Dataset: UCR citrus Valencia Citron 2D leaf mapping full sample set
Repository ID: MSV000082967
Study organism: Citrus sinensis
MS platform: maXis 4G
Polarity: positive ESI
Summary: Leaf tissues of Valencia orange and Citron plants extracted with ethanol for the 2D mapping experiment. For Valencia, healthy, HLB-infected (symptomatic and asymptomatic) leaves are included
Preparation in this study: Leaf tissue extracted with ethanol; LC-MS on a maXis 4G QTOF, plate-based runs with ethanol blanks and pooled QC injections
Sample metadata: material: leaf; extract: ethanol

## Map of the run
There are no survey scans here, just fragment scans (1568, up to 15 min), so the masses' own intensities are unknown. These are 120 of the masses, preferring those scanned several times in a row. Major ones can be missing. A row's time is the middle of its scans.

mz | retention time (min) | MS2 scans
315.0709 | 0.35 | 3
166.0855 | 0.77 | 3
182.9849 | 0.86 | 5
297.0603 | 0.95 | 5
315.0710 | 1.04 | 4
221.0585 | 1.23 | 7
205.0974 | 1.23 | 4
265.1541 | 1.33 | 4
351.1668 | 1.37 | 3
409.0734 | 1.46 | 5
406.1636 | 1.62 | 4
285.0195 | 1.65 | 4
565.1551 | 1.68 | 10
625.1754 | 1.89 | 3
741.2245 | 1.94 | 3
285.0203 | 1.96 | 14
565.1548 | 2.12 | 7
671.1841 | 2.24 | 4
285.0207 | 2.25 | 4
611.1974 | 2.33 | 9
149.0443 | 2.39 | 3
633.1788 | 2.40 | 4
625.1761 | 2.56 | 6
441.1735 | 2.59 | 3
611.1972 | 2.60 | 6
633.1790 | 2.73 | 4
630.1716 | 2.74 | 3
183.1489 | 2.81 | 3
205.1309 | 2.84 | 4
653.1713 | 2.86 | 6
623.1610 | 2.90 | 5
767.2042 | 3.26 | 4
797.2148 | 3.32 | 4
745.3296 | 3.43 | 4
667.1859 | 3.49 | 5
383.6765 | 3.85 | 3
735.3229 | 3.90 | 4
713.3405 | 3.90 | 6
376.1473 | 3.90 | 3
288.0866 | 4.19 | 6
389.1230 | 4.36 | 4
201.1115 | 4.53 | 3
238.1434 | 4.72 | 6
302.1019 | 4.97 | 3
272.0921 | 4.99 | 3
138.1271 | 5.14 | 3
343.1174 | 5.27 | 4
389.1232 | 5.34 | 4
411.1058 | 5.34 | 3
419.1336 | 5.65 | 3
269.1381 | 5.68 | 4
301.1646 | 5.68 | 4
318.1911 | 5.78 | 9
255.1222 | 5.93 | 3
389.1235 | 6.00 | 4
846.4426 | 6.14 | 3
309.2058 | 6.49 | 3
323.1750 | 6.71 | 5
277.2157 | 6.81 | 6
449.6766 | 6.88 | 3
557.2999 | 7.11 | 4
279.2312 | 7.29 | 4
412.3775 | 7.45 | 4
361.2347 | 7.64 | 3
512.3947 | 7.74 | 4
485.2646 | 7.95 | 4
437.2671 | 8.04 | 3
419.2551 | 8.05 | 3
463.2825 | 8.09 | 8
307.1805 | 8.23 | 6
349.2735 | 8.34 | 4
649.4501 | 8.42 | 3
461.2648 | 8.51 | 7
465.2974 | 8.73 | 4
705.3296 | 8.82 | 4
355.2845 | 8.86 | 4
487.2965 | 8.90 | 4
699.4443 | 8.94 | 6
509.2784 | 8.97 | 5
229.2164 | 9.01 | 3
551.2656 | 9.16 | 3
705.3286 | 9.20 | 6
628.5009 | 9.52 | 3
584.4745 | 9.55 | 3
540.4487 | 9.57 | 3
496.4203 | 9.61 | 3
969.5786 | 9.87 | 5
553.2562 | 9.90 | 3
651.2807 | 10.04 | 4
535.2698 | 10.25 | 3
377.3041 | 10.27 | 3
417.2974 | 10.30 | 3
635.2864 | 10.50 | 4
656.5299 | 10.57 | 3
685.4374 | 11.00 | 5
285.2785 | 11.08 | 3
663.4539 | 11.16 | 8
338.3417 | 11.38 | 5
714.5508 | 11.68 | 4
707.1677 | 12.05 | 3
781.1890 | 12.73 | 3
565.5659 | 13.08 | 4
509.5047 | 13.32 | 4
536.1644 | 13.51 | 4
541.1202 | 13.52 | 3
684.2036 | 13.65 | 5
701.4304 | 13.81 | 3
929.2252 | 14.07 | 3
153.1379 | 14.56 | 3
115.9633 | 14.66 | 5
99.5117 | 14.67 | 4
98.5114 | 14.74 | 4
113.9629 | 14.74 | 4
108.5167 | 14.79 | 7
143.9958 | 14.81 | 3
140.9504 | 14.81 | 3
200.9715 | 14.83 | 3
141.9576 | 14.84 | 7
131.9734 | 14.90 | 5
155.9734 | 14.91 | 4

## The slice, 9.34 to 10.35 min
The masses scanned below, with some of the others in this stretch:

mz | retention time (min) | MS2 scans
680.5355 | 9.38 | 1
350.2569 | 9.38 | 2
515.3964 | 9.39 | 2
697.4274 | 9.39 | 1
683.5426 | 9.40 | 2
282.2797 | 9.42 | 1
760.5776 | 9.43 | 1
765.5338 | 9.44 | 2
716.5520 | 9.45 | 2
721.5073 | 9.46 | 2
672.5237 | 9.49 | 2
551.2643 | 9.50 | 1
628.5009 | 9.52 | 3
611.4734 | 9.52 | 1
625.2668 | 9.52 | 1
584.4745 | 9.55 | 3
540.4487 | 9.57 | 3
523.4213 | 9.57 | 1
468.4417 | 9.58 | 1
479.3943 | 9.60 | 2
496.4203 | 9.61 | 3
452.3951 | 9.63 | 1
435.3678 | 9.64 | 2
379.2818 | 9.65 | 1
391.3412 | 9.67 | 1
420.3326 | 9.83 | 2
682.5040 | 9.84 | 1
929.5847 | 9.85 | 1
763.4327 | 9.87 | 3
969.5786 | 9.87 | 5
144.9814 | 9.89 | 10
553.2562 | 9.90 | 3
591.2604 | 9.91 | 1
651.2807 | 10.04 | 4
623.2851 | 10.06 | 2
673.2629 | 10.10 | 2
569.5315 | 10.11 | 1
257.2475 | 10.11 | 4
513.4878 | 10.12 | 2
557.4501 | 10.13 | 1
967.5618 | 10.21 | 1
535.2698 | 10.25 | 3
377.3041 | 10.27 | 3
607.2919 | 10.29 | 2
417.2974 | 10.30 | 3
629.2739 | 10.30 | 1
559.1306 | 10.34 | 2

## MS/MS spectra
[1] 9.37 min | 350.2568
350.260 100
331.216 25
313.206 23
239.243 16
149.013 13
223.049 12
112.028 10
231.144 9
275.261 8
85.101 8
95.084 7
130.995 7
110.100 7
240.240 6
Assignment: By mass alone: 85.101 C6H13+.

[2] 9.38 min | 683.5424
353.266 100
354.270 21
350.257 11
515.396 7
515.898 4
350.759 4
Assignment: Composition C38H76NaO8+; not identified further. (p = 0.99).
Assigned peaks:
- 515.396 C29H55O7+

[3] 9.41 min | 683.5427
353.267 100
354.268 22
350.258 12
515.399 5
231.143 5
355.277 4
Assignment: Composition C38H76NaO8+; not identified further. (p = 0.99)

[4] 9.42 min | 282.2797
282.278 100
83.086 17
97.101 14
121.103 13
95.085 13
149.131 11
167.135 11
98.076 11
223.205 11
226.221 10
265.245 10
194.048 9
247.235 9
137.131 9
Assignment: Tentative composition C18H36NO+.

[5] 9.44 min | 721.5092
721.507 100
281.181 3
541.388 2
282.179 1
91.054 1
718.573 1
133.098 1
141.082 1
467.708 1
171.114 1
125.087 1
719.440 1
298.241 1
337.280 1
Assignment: By mass alone: 91.054 C7H7+.

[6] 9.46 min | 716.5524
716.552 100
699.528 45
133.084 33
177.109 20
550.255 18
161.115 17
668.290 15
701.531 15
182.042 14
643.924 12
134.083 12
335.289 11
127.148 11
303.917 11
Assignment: Mass differences fit NH3 to 699.528. By mass alone: 127.148 C9H19+. Ranked ion formulas (unconfirmed): C42H74N3O6+, score 0.11.

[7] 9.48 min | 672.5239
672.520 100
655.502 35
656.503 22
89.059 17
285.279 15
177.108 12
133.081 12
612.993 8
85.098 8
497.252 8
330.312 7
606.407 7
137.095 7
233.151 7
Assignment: Tentative composition C34H74NO11+.

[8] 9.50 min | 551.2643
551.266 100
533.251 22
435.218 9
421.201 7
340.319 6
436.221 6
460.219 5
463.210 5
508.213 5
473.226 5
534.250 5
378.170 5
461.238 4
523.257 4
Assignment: Mass differences fit H2O to 533.251. Ranked ion formulas (unconfirmed): C33H35N4O4+, score 0.15.

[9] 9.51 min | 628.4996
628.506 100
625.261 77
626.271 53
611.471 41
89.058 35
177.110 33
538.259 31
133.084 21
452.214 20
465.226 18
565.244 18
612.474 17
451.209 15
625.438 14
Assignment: Mass differences fit NH3 to 611.471.

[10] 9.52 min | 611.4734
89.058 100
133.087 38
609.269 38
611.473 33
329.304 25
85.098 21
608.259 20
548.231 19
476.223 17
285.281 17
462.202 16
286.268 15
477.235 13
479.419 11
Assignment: C32H67O10+; most likely C32H66O10 as [M+H]+. No structure assigned. Some main peaks are unassigned, so the spectrum may be mixed.

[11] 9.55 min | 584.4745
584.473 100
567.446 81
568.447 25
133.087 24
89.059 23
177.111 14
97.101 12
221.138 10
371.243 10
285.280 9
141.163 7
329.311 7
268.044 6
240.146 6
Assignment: Composition C30H66NO9+; not identified further. (p = 0.96). Class: Organooxygen compounds.
Assigned peaks:
- 89.059 C4H9O2+
- 97.101 C7H13+
- 141.163 C10H21+
- 177.111 C8H17O4+
- 221.138 C10H21O5+
- 285.280 C18H37O2+
- 567.446 C30H63O9+ (NH3 lost)
- 584.473 precursor

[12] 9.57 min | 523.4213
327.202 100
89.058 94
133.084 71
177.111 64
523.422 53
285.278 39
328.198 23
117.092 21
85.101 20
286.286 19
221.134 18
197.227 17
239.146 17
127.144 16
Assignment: C28H59O8+; most likely C28H58O8 as [M+H]+. No structure assigned. (p = 0.92). Class: Organooxygen compounds.
Assigned peaks:
- 85.101 C6H13+
- 117.092 C6H13O2+
- 197.227 C14H29+
- 285.278 C18H37O2+
- 327.202 C14H31O8+
- 523.422 precursor
Structure candidates for C28H58O8 [M+H]+, most likely first:
- CCCCCCCCCCCCCCOCCOCCOCCOCCOCCOCCOCCO 45%
- not listed 55%

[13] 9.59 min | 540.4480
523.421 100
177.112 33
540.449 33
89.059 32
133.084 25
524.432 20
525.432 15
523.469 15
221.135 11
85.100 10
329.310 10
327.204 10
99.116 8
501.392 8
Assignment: Elutes with scan 12, and together they fit one molecule, C28H58O8, as [M+H]+ there and [M+NH4]+ here. So this ion is probably C28H62NO8+.
Assigned peaks:
- 85.100 C6H13+
- 99.116 C7H15+
- 523.421 C28H59O8+ (NH3 lost)
- 540.449 precursor

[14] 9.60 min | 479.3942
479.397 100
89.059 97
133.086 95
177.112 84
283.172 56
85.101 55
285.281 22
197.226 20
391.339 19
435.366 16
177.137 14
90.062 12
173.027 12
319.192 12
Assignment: C26H55O7+; most likely C26H54O7 as [M+H]+. No structure assigned. (p = 0.95). Class: Organooxygen compounds.
Assigned peaks:
- 85.101 C6H13+
- 197.226 C14H29+
- 283.172 C12H27O7+
- 391.339 C22H47O5+ (C4H8O2 lost)
- 435.366 C24H51O6+ (C2H4O lost)
- 479.397 precursor
Structure candidates for C26H54O7 [M+H]+, most likely first:
- 3,6,9,12,15,18-Hexaoxadotriacontan-1-ol, CCCCCCCCCCCCCCOCCOCCOCCOCCOCCOCCO 47%
- not listed 53%

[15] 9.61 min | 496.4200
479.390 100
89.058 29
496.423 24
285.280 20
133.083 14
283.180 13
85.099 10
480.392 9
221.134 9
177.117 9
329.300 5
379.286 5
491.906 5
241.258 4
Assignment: Comes out with scan 14, and together they fit one molecule, C26H54O7, as [M+H]+ there and [M+NH4]+ here. The ion is then C26H58NO7+.
Assigned peaks:
- 479.390 C26H55O7+ (NH3 lost)
- 496.423 precursor
Structure candidates for C26H54O7 [M+NH4]+, most likely first:
- 3,6,9,12,15,18-Hexaoxadotriacontan-1-ol, CCCCCCCCCCCCCCOCCOCCOCCOCCOCCOCCO 24%
- not listed 76%

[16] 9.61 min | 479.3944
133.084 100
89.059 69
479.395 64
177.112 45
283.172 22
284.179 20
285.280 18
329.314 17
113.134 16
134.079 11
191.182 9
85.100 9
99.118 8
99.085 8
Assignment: Composition C26H55O7+; not identified further. This ion alone may not settle the call.

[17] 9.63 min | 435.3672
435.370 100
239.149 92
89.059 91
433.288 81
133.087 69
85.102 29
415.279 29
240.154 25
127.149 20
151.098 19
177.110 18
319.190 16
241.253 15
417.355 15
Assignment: C24H51O6+; most likely C24H50O6 as [M+H]+. No structure assigned.

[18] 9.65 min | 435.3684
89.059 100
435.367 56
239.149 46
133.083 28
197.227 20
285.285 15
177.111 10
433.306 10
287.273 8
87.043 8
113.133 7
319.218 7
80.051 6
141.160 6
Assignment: C24H51O6+; most likely C24H50O6 as [M+H]+. No structure assigned. (p = 0.97). Class: Organooxygen compounds.
Assigned peaks:
- 87.043 C4H7O2+
- 113.133 C8H17+
- 197.227 C14H29+
- 239.149 C10H23O6+
- 287.273 C21H35+
- 435.367 precursor
Structure candidates for C24H50O6 [M+H]+, most likely first:
- CCCCCCCCCCCCCCOCCOCCOCCOCCOCCO 44%
- CCCCCCCCOCCOCCOCCOCCOCCOCCCCCC 16%
- CCCCCCCOCCOCCOCCOCCOCCOCCCCCCC 7%
- CCCCCCCCCCOCCOCCOCCOCCOCCOCCCC 3%
- not listed 30%

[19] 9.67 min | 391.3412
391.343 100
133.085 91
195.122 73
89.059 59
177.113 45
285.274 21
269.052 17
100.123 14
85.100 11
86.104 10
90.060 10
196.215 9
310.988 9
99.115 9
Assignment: Tentative composition C22H47O5+. This spectrum alone may not be enough to confirm it. (p = 0.63).
Assigned peaks:
- 85.100 C6H13+
- 195.122 C8H19O5+
- 391.343 precursor
Structure candidates for C22H46O5 [M+H]+, most likely first:
- 2-[2-[2-(2-tetradecoxyethoxy)ethoxy]ethoxy]ethanol, CCCCCCCCCCCCCCOCCOCCOCCOCCO 28%
- not listed 72%

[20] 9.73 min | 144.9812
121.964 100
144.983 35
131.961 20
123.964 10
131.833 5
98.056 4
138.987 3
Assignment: Likely inorganic or metal-containing ion. (p = 0.80)

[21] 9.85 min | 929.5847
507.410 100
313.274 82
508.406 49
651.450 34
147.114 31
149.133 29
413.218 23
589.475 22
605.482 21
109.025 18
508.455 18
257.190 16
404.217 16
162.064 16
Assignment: Mass differences fit C12H20O10 to 605.482. By mass alone: 149.133 C11H17+.

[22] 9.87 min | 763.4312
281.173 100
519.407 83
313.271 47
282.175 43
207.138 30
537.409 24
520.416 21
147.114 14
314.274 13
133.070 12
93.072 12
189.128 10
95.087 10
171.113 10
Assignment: By mass alone: 95.087 C7H11+.

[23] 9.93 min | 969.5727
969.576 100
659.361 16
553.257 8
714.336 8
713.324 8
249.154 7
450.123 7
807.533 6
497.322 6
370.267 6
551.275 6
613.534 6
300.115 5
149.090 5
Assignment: By mass alone: 149.090 C5H13N2O3+.

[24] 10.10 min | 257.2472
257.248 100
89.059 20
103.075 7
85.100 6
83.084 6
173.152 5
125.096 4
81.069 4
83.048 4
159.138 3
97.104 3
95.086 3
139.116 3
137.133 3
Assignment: Composition C16H33O2+; not identified further. (p = 1.00). Class: Fatty Acyls. Possibly formed in the source.
Assigned peaks:
- 81.069 C6H9+
- 83.048 C5H7O+
- 85.100 C6H13+
- 95.086 C7H11+
- 103.075 C5H11O2+
- 125.096 C8H13O+
- 137.133 C10H17+
- 159.138 C9H19O2+ (C7H14 lost)
- 173.152 C10H21O2+ (C6H12 lost)
- 257.248 precursor

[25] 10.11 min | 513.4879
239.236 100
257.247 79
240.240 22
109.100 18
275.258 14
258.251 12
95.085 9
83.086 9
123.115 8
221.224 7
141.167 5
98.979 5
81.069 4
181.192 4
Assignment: Composition C32H65O4+; not identified further. (p = 1.00).
Assigned peaks:
- 81.069 C6H9+
- 83.086 C6H11+
- 95.085 C7H11+
- 109.100 C8H13+
- 221.224 C16H29+
- 239.236 C16H31O+
- 257.247 C16H33O2+
- 275.258 C16H35O3+

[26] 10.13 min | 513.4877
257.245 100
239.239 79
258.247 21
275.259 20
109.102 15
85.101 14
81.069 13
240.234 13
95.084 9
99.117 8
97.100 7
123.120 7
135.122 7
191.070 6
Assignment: Composition C32H65O4+; not identified further. (p = 1.00).
Assigned peaks:
- 81.069 C6H9+
- 85.101 C6H13+
- 95.084 C7H11+
- 97.100 C7H13+
- 99.117 C7H15+
- 109.102 C8H13+
- 257.245 C16H33O2+
- 275.259 C16H35O3+

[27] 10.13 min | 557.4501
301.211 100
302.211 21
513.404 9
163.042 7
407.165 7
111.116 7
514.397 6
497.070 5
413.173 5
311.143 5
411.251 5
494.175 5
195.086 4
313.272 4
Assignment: By mass alone: 111.116 C8H15+. Ranked ion formulas (unconfirmed): C31H61N2O6+, score 0.09.

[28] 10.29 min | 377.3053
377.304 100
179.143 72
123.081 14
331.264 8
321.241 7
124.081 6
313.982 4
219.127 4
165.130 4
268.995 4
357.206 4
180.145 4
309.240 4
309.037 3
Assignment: Tentative composition C24H41O3+. A better scan would help confirm this. (p = 0.86).
Assigned peaks:
- 123.081 C8H11O+
- 179.143 C12H19O+
- 309.240 C19H33O3+ (C5H8 lost)
- 321.241 C20H33O3+ (C4H8 lost)
- 331.264 C22H35O2+ (C2H6O lost)
- 377.304 precursor

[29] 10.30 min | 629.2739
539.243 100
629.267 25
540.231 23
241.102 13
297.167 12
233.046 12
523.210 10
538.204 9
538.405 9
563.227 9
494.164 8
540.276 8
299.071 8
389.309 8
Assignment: Tentative composition C36H38N4NaO5+. A better scan would help confirm this. (p = 0.75).
Assigned peaks:
- 299.071 C20H11O3+
- 494.164 C27H25N3NaO5+
- 540.231 C35H30N3O3+
- 540.276 C34H38NO5+ (C2N3Na lost)
- 629.267 precursor

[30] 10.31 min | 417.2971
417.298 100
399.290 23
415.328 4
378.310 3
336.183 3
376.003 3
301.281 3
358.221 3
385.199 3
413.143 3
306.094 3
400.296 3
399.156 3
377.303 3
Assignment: Mass differences fit C3H9N to 358.221. Ranked ion formulas (unconfirmed): C26H41O4+, score 0.23.

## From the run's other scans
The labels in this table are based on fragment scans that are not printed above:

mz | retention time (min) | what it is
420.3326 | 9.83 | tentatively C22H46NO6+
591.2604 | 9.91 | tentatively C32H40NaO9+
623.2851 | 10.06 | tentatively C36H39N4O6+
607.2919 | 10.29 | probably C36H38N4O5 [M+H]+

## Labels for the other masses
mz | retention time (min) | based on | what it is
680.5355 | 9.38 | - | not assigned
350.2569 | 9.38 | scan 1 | not assigned
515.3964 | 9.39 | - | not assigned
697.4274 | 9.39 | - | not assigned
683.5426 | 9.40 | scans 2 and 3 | C38H76NaO8+
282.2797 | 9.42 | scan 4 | tentatively C18H36NO+
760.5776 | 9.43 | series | probably a PEG-type polymer or detergent, one of a series 44.026 Da apart in neutral mass
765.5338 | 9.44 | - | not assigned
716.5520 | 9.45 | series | probably a PEG-type polymer or detergent, one of a series 44.026 Da apart in neutral mass
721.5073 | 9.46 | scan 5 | not assigned
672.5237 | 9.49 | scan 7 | tentatively C34H74NO11+, in a PEG-type series, so probably a contaminant
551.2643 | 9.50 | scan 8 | not assigned
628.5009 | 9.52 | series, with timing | probably [M+NH4]+ of the molecule that gives 611.4734 (C32H66O10)
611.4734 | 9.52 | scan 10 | probably C32H66O10 [M+H]+ (the spectrum may be mixed)
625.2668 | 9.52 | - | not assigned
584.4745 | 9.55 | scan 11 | C30H66NO9+, in a PEG-type series, so probably a contaminant
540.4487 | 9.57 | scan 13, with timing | probably [M+NH4]+ of the molecule that gives 523.4213 (C28H58O8)
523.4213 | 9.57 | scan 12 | probably C28H58O8 [M+H]+
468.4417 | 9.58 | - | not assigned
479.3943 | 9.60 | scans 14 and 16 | probably C26H54O7 [M+H]+
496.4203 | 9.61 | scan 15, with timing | probably [M+NH4]+ of the molecule that gives 479.3943 (C26H54O7)
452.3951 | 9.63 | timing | probably [M+NH4]+ of the molecule that gives 435.3678 (C24H50O6)
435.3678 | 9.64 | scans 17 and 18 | probably C24H50O6 [M+H]+
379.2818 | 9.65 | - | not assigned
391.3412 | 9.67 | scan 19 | tentatively C22H47O5+
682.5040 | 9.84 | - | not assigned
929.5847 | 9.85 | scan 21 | not assigned
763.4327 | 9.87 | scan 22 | not assigned
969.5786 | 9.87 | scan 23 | not assigned
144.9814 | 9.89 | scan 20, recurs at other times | probably an inorganic or metal-containing ion (perhaps background, or a peak's tail)
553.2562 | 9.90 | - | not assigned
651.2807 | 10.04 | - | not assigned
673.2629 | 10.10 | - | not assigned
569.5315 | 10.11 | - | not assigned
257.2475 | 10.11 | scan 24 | C16H33O2+
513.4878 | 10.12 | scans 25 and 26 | C32H65O4+
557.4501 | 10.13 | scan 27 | not assigned
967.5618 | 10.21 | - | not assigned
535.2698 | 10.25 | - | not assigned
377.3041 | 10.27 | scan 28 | tentatively C24H41O3+
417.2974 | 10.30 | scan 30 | not assigned
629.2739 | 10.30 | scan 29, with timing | probably [M+Na]+ of the molecule that gives 607.2919 (C36H38N4O5)
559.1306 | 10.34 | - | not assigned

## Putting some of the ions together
- At 9.52 min, 2 masses probably come from one molecule, C32H66O10: 611.4734 [M+H]+ and 628.5009 [M+NH4]+.
- At 9.57 min, 2 masses probably come from one molecule, C28H58O8: 523.4213 [M+H]+ and 540.4487 [M+NH4]+.
- At 9.60 min, 2 masses probably come from one molecule, C26H54O7: 479.3943 [M+H]+ and 496.4203 [M+NH4]+.
- At 9.64 min, 2 masses probably come from one molecule, C24H50O6: 435.3678 [M+H]+ and 452.3951 [M+NH4]+.
- At 10.29 min, 2 masses probably come from one molecule, C36H38N4O5: 607.2919 [M+H]+ and 629.2739 [M+Na]+.